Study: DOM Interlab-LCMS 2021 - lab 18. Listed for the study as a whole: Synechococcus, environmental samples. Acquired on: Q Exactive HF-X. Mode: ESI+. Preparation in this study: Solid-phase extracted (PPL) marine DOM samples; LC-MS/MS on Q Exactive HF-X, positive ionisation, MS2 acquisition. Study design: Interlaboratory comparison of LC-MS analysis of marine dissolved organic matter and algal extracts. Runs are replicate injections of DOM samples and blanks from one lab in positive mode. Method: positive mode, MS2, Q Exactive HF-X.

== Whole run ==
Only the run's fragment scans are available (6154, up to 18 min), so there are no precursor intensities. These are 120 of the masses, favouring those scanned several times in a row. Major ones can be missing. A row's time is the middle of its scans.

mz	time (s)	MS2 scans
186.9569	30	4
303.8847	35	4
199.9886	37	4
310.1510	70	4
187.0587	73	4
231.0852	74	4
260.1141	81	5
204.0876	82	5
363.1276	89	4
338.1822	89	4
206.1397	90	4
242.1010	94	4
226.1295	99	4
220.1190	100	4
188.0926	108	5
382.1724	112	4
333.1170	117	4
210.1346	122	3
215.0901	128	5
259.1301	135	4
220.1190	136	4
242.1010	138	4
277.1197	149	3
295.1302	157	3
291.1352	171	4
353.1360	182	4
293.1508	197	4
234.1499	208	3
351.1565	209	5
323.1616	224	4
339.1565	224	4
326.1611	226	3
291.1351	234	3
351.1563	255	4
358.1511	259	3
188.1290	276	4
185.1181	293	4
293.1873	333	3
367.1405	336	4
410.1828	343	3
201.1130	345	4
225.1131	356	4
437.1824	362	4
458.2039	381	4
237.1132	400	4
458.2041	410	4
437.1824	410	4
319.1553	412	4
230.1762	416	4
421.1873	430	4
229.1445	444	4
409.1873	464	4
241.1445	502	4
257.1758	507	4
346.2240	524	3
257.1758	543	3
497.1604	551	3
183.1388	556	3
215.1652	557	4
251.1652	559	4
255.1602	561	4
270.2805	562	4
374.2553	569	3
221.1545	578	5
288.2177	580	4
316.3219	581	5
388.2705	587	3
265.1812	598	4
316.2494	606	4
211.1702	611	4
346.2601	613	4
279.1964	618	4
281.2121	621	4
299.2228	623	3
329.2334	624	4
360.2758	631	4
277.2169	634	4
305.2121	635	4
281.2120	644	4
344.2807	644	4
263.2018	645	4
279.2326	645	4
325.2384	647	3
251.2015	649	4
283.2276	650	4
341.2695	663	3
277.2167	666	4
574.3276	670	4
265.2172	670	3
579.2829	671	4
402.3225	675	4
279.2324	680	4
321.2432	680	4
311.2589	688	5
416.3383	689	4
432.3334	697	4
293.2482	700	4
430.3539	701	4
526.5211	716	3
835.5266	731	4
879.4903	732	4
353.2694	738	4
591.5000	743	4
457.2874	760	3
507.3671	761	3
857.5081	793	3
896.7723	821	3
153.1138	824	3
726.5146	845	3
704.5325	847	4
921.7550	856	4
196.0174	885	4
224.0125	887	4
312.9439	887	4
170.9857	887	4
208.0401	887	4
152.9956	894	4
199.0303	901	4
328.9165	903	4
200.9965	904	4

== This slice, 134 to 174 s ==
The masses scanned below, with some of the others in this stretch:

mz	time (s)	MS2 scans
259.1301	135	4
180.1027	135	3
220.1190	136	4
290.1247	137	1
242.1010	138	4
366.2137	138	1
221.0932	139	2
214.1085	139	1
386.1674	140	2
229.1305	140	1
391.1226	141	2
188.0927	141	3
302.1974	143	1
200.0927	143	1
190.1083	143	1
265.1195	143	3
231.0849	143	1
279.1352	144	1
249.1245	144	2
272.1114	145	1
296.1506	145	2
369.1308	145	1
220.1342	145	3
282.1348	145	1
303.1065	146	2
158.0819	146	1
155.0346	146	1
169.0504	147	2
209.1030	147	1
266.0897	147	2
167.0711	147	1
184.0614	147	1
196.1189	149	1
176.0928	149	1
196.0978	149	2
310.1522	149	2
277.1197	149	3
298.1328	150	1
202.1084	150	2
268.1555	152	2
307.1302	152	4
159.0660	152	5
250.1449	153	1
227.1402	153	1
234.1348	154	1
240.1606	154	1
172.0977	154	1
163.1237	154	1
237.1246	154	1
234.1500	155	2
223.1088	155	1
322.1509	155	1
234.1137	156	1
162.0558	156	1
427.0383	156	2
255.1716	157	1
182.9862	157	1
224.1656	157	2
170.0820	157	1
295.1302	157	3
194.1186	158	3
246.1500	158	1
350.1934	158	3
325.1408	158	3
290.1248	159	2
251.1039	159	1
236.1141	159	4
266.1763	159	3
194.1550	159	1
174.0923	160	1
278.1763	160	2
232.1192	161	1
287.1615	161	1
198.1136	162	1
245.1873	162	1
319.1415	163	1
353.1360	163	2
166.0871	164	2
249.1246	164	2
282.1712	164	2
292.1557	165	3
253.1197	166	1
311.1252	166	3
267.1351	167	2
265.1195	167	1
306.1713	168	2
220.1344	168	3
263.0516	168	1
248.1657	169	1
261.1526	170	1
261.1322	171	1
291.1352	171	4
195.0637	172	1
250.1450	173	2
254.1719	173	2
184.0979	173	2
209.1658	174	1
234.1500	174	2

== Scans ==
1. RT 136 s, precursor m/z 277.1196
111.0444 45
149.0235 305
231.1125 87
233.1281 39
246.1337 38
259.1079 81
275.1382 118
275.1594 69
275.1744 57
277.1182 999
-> The ion is C14H17N2O4+. Confidence 0.99.
Assigned peaks:
- m/z 277.1182 precursor
- m/z 259.1079 C14H15N2O3+ (loss of H2O)
- m/z 233.1281 C13H17N2O2+ (loss of CO2)
- m/z 231.1125 C13H15N2O2+ (loss of CH2O2)
- m/z 149.0235 C8H5O3+
- m/z 111.0444 C6H7O2+

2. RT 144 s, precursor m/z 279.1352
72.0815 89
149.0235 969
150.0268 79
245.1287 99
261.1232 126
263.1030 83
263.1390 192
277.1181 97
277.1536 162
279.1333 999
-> The ion is C14H19N2O4+. Confidence 0.98.
Assigned peaks:
- m/z 279.1333 precursor
- m/z 263.1030 C13H15N2O4+ (loss of CH4)
- m/z 261.1232 C14H17N2O3+ (loss of H2O)
- m/z 149.0235 C8H5O3+
- m/z 72.0815 C4H10N+

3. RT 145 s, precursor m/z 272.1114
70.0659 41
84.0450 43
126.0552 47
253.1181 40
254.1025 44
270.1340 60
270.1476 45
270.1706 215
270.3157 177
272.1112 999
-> The ion is C10H19NNaO6+. This ion alone may not settle the call.

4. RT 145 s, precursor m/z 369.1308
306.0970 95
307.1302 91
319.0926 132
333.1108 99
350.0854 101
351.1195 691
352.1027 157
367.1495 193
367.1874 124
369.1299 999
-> Tentative composition C16H21N2O8+. Confidence 0.82.
Assigned peaks:
- m/z 369.1299 precursor
- m/z 352.1027 C16H18NO8+ (loss of NH3)
- m/z 351.1195 C16H19N2O7+ (loss of H2O)
- m/z 319.0926 C15H15N2O6+
- m/z 307.1302 C15H19N2O5+ (loss of CH2O3)
- m/z 306.0970 C15H16NO6+ (loss of CH5NO2)

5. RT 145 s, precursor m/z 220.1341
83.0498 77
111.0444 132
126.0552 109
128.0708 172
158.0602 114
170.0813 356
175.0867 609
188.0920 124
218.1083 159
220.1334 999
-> The ion is C13H18NO2+. A better scan would help confirm this.

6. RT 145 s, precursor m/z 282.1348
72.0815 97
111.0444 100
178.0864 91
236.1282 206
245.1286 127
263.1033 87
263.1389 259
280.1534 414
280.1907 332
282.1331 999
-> C14H20NO5+; most likely C14H19NO5 as [M+H]+. No structure assigned.

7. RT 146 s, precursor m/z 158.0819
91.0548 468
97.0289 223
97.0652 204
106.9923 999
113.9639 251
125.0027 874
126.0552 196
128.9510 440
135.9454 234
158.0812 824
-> C7H12NO3+; most likely C7H11NO3 as [M+H]+. No structure assigned. Some main peaks are unassigned, so the spectrum may be mixed.

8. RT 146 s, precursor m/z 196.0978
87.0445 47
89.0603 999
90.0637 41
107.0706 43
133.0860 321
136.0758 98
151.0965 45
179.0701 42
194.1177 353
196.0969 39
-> The ion is C10H14NO3+. Confidence 1.00.
Assigned peaks:
- m/z 196.0969 precursor
- m/z 179.0701 C10H11O3+ (loss of NH3)
- m/z 136.0758 C8H10NO+ (loss of C2H4O2)
- m/z 107.0706 C4H11O3+ (loss of C6H3N)
- m/z 89.0603 C4H9O2+
- m/z 87.0445 C4H7O2+

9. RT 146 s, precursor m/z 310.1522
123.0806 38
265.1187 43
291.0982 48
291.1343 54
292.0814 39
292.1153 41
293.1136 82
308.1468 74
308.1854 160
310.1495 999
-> Likely metal adduct ion. Confidence 0.52.

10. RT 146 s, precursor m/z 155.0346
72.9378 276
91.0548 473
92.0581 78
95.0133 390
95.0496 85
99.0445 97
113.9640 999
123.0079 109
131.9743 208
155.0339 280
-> The ion is C7H7O4+.

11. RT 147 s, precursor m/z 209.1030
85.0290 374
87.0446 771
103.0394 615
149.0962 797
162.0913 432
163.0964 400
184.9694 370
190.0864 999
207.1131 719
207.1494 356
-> Tentative composition C8H17O6+.

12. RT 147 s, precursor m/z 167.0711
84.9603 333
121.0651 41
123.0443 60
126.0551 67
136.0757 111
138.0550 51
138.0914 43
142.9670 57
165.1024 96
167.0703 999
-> Tentative composition C9H11O3+.

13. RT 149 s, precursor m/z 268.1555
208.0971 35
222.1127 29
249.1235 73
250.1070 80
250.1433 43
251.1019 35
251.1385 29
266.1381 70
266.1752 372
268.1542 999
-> Tentative composition C14H22NO4+.

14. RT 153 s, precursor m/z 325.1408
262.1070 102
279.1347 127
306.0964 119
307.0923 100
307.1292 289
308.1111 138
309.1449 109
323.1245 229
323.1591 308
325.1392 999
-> The ion is C15H21N2O6+. Confidence 0.91.
Assigned peaks:
- m/z 325.1392 precursor
- m/z 307.1292 C15H19N2O5+ (loss of H2O)
- m/z 279.1347 C14H19N2O4+ (loss of CH2O2)
- m/z 262.1070 C14H16NO4+ (loss of CH5NO2)

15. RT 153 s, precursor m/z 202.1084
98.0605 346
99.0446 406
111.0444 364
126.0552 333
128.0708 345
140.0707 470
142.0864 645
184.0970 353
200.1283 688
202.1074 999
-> The ion is C9H16NO4+. Confidence 0.97.
Assigned peaks:
- m/z 202.1074 precursor
- m/z 184.0970 C9H14NO3+ (loss of H2O)
- m/z 142.0864 C7H12NO2+ (loss of C2H4O2)
- m/z 140.0707 C7H10NO2+ (loss of C2H6O2)
- m/z 128.0708 C6H10NO2+ (loss of C3H6O2)
- m/z 126.0552 C6H8NO2+ (loss of C3H8O2)
- m/z 111.0444 C6H7O2+ (loss of C3H9NO2)
- m/z 99.0446 C5H7O2+
- m/z 98.0605 C5H8NO+

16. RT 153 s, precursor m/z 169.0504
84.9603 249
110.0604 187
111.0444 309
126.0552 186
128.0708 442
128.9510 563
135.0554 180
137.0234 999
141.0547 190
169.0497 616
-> C8H9O4+; most likely C8H8O4 as [M+H]+. No structure assigned.

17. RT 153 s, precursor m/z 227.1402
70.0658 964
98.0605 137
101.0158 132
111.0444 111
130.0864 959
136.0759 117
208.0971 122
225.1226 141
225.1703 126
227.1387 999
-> Tentative composition C11H19N2O3+. Confidence 0.79.
Assigned peaks:
- m/z 227.1387 precursor
- m/z 136.0759 C8H10NO+ (loss of C3H9NO2)
- m/z 130.0864 C6H12NO2+ (loss of C5H7NO)
- m/z 111.0444 C6H7O2+
- m/z 98.0605 C5H8NO+
- m/z 70.0658 C4H8N+

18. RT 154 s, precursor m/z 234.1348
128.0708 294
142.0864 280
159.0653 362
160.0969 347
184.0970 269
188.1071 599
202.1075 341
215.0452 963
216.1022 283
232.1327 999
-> Tentative composition C10H20NO5+.

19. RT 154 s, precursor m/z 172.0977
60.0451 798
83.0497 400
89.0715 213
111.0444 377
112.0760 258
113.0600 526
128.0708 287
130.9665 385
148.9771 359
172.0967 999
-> C8H14NO3+; most likely C8H13NO3 as [M+H]+. No structure assigned. Confidence 0.86.
Assigned peaks:
- m/z 172.0967 precursor
- m/z 128.0708 C6H10NO2+ (loss of C2H4O)
- m/z 113.0600 C6H9O2+ (loss of C2H5NO)
- m/z 112.0760 C6H10NO+ (loss of C2H4O2)
- m/z 111.0444 C6H7O2+ (loss of C2H7NO)
- m/z 83.0497 C5H7O+ (loss of C3H7NO2)
- m/z 60.0451 C2H6NO+

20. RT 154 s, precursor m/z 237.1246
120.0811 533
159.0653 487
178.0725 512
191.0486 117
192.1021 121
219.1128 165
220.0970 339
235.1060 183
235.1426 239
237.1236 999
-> Tentative composition C12H17N2O3+. Confidence 0.84.
Assigned peaks:
- m/z 237.1236 precursor
- m/z 220.0970 C12H14NO3+ (loss of NH3)
- m/z 219.1128 C12H15N2O2+ (loss of H2O)
- m/z 192.1021 C11H14NO2+ (loss of CH3NO)
- m/z 120.0811 C8H10N+

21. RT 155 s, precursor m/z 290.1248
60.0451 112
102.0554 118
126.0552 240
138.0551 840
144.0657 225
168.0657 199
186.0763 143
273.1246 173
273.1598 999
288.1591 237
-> C12H20NO7+; most likely C12H19NO7 as [M+H]+. No structure assigned. Confidence 0.82.
Assigned peaks:
- m/z 186.0763 C8H12NO4+
- m/z 168.0657 C8H10NO3+
- m/z 144.0657 C6H10NO3+
- m/z 138.0551 C7H8NO2+
- m/z 126.0552 C6H8NO2+
- m/z 102.0554 C4H8NO2+
- m/z 60.0451 C2H6NO+

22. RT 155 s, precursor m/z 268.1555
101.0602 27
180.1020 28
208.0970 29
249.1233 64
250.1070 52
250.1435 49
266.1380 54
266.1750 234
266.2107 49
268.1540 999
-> Tentative composition C14H22NO4+.

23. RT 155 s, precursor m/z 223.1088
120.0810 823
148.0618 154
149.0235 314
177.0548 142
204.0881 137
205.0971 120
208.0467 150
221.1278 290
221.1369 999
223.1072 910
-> C11H15N2O3+; most likely C11H14N2O3 as [M+H]+. No structure assigned.

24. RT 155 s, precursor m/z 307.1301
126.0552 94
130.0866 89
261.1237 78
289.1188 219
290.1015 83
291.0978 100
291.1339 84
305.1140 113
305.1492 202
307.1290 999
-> The ion is C15H19N2O5+. Confidence 0.98.
Assigned peaks:
- m/z 307.1290 precursor
- m/z 291.0978 C14H15N2O5+ (loss of CH4)
- m/z 290.1015 C15H16NO5+ (loss of NH3)
- m/z 289.1188 C15H17N2O4+ (loss of H2O)
- m/z 261.1237 C14H17N2O3+ (loss of CH2O2)
- m/z 130.0866 C6H12NO2+
- m/z 126.0552 C6H8NO2+

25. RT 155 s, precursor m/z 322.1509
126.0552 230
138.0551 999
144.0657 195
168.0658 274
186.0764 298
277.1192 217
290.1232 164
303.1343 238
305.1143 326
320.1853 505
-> C13H24NO8+; most likely C13H23NO8 as [M+H]+. No structure assigned. Confidence 0.96. Likely class: Organooxygen compounds.
Assigned peaks:
- m/z 290.1232 C12H20NO7+ (loss of CH4O)
- m/z 186.0764 C8H12NO4+
- m/z 168.0658 C8H10NO3+
- m/z 144.0657 C6H10NO3+
- m/z 138.0551 C7H8NO2+
- m/z 126.0552 C6H8NO2+

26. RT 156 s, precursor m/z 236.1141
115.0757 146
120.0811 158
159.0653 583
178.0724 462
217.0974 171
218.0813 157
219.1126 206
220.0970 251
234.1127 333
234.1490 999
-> The ion is C9H18NO6+. A better scan would help confirm this.

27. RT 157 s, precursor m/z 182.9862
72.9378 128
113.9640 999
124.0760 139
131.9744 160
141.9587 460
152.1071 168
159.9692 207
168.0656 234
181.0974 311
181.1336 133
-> Likely inorganic or metal-containing ion. A better scan would help confirm this. Confidence 0.78.

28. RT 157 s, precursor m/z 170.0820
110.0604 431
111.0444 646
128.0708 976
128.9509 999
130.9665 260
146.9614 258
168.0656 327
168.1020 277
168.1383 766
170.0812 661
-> The ion is C8H12NO3+. Confidence 0.99.
Assigned peaks:
- m/z 170.0812 precursor
- m/z 128.0708 C6H10NO2+ (loss of C2H2O)
- m/z 111.0444 C6H7O2+ (loss of C2H5NO)
- m/z 110.0604 C6H8NO+ (loss of C2H4O2)

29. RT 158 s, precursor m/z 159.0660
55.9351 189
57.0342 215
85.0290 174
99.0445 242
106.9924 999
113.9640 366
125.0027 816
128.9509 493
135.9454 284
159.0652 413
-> Tentative composition C7H11O4+. A better scan would help confirm this. Some main peaks are unassigned, so the spectrum may be mixed.

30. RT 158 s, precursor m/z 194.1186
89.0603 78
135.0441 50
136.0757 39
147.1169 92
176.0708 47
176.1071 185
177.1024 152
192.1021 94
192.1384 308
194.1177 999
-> C11H16NO2+; most likely C11H15NO2 as [M+H]+. No structure assigned.

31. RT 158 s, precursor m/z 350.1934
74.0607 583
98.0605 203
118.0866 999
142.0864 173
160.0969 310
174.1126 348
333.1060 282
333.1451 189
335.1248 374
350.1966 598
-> By mass alone: 118.0866 C5H12NO2+, 98.0605 C5H8NO+, 74.0607 C3H8NO+.

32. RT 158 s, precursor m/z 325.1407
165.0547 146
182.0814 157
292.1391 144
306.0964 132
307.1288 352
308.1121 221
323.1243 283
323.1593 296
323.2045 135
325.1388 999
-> The ion is C15H21N2O6+. Confidence 0.91.
Assigned peaks:
- m/z 325.1388 precursor
- m/z 308.1121 C15H18NO6+ (loss of NH3)
- m/z 307.1288 C15H19N2O5+ (loss of H2O)
- m/z 182.0814 C9H12NO3+
- m/z 165.0547 C9H9O3+

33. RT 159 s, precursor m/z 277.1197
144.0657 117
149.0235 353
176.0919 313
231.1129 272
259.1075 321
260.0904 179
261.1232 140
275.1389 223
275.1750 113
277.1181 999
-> The ion is C14H17N2O4+. Confidence 0.99.
Assigned peaks:
- m/z 277.1181 precursor
- m/z 259.1075 C14H15N2O3+ (loss of H2O)
- m/z 231.1129 C13H15N2O2+ (loss of CH2O2)
- m/z 149.0235 C8H5O3+
- m/z 144.0657 C6H10NO3+

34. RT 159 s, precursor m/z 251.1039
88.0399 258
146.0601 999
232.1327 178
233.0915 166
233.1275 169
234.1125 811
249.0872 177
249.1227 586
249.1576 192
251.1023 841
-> Tentative composition C12H15N2O4+.

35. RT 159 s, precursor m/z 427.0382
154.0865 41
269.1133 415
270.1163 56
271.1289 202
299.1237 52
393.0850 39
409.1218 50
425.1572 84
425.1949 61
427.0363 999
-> Unassigned.

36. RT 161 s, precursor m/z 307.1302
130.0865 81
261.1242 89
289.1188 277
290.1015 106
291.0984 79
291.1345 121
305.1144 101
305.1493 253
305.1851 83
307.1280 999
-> The ion is C15H19N2O5+. Confidence 0.98.
Assigned peaks:
- m/z 307.1280 precursor
- m/z 291.0984 C14H15N2O5+ (loss of CH4)
- m/z 290.1015 C15H16NO5+ (loss of NH3)
- m/z 289.1188 C15H17N2O4+ (loss of H2O)
- m/z 261.1242 C14H17N2O3+ (loss of CH2O2)
- m/z 130.0865 C6H12NO2+

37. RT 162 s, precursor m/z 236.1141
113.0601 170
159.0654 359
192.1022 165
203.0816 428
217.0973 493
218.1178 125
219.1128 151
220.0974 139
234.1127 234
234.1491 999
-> The ion is C9H18NO6+. A better scan would help confirm this.

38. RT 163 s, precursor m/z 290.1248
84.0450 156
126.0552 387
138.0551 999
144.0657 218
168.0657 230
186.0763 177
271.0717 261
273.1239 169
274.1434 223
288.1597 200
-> C12H20NO7+; most likely C12H19NO7 as [M+H]+. No structure assigned. Confidence 0.73.
Ranked candidates for C12H19NO7 [M+H]+:
- CC(=O)N(C(=O)C1CC1)C1C(O)OC(CO)C(O)C1O (in silico) (0.11)
- C=C(C)C(=O)N(C(C)=O)C1C(O)OC(CO)C(O)C1O (in silico) (0.03)
- something else (0.86)
Assigned peaks:
- m/z 186.0763 C8H12NO4+
- m/z 168.0657 C8H10NO3+
- m/z 144.0657 C6H10NO3+
- m/z 138.0551 C7H8NO2+
- m/z 126.0552 C6H8NO2+
- m/z 84.0450 C4H6NO+

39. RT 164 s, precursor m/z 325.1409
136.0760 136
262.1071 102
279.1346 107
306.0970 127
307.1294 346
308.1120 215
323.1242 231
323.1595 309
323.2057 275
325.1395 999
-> The ion is C15H21N2O6+. Confidence 0.91.
Assigned peaks:
- m/z 325.1395 precursor
- m/z 308.1120 C15H18NO6+ (loss of NH3)
- m/z 307.1294 C15H19N2O5+ (loss of H2O)
- m/z 279.1346 C14H19N2O4+ (loss of CH2O2)
- m/z 262.1071 C14H16NO4+ (loss of CH5NO2)
- m/z 136.0760 C8H10NO+

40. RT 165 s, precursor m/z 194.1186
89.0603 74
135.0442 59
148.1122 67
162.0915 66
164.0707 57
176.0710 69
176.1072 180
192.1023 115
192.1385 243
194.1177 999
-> C11H16NO2+; most likely C11H15NO2 as [M+H]+. No structure assigned. Confidence 0.85.
Assigned peaks:
- m/z 194.1177 precursor
- m/z 176.1072 C11H14NO+ (loss of H2O)
- m/z 164.0707 C9H10NO2+ (loss of C2H6)
- m/z 162.0915 C10H12NO+ (loss of CH4O)
- m/z 148.1122 C10H14N+ (loss of CH2O2)
- m/z 135.0442 C8H7O2+ (loss of C3H9N)

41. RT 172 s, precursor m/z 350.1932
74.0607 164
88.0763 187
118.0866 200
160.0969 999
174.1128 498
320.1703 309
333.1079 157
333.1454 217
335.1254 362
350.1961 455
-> Tentative composition C14H28N3O7+. Confidence 0.75.
Assigned peaks:
- m/z 350.1961 precursor
- m/z 174.1128 C8H16NO3+
- m/z 160.0969 C7H14NO3+
- m/z 118.0866 C5H12NO2+
- m/z 88.0763 C4H10NO+
- m/z 74.0607 C3H8NO+

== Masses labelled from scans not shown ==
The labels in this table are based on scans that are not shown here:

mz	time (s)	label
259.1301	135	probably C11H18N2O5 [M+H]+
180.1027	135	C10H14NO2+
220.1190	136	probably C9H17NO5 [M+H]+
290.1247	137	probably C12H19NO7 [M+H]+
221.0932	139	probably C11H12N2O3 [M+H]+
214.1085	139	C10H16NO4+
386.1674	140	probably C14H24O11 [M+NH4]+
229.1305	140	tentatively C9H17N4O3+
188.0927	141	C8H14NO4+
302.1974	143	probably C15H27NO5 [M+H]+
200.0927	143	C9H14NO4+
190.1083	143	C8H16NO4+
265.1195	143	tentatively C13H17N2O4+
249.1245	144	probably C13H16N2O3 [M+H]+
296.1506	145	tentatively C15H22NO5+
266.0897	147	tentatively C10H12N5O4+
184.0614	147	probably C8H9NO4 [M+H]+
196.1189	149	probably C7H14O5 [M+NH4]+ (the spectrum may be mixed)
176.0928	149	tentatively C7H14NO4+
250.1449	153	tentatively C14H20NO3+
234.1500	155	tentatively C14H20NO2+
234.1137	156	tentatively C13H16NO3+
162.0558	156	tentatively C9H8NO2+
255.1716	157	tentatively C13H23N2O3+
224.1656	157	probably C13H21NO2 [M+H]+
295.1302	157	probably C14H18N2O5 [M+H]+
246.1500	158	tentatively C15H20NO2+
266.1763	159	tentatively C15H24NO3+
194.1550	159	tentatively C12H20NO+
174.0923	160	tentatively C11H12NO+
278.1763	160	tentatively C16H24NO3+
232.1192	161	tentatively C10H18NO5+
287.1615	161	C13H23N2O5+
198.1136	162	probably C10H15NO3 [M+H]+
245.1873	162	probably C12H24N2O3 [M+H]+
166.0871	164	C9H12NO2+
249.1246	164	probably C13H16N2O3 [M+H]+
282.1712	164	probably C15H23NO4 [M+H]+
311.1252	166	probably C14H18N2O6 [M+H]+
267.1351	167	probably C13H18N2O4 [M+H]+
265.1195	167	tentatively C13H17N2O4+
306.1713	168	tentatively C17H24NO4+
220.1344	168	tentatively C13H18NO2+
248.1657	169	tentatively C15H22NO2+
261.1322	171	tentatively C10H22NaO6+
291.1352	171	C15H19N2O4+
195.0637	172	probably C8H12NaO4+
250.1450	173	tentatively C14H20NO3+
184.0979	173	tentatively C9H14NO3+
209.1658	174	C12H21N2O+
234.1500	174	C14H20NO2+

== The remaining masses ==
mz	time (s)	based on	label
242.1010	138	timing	probably [M+Na]+ of the molecule that gives 220.1190 (C9H17NO5)
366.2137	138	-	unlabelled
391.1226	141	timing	probably [M+Na]+ of the molecule that gives 386.1674 (C14H24O11)
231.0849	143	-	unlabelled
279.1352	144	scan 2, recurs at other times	C14H19N2O4+ (perhaps background, or a peak's tail)
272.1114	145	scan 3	probably C10H19NNaO6+
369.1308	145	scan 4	tentatively C16H21N2O8+
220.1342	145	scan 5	probably C13H18NO2+
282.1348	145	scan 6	probably C14H19NO5 [M+H]+
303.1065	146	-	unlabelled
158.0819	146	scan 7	probably C7H11NO3 [M+H]+ (the spectrum may be mixed)
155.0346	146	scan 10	probably C7H7O4+
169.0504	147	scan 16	probably C8H8O4 [M+H]+
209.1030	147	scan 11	tentatively C8H17O6+
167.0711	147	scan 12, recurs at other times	tentatively C9H11O3+ (perhaps background, or a peak's tail)
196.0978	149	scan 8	C10H14NO3+
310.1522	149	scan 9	probably a metal adduct ion
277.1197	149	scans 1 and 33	C14H17N2O4+
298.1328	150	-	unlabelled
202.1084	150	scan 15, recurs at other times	C9H16NO4+ (perhaps background, or a peak's tail)
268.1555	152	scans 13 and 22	tentatively C14H22NO4+
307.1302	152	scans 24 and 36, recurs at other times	C15H19N2O5+ (perhaps background, or a peak's tail)
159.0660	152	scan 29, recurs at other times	tentatively C7H11O4+ (the spectrum may be mixed) (perhaps background, or a peak's tail)
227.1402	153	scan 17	tentatively C11H19N2O3+
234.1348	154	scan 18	tentatively C10H20NO5+
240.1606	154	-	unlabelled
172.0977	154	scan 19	probably C8H13NO3 [M+H]+
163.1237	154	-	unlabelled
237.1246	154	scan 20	tentatively C12H17N2O3+
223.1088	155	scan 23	probably C11H14N2O3 [M+H]+
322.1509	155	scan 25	probably C13H23NO8 [M+H]+
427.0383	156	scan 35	unlabelled
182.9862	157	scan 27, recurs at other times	probably an inorganic or metal-containing ion (perhaps background, or a peak's tail)
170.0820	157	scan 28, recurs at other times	C8H12NO3+ (perhaps background, or a peak's tail)
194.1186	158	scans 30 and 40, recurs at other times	probably C11H15NO2 [M+H]+ (perhaps background, or a peak's tail)
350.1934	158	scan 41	tentatively C14H28N3O7+
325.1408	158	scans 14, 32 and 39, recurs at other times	C15H21N2O6+ (perhaps background, or a peak's tail)
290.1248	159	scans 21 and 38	probably C12H19NO7 [M+H]+
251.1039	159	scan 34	tentatively C12H15N2O4+
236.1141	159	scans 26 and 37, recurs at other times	probably C9H18NO6+ (perhaps background, or a peak's tail)
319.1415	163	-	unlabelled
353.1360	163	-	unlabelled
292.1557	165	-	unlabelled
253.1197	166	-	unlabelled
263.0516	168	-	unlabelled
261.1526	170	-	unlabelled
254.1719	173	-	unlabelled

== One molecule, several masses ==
- At 136 s, 2 masses probably come from one molecule, C9H17NO5: 220.1190 [M+H]+ and 242.1010 [M+Na]+.
- At 140 s, 2 masses probably come from one molecule, C14H24O11: 386.1674 [M+NH4]+ and 391.1226 [M+Na]+.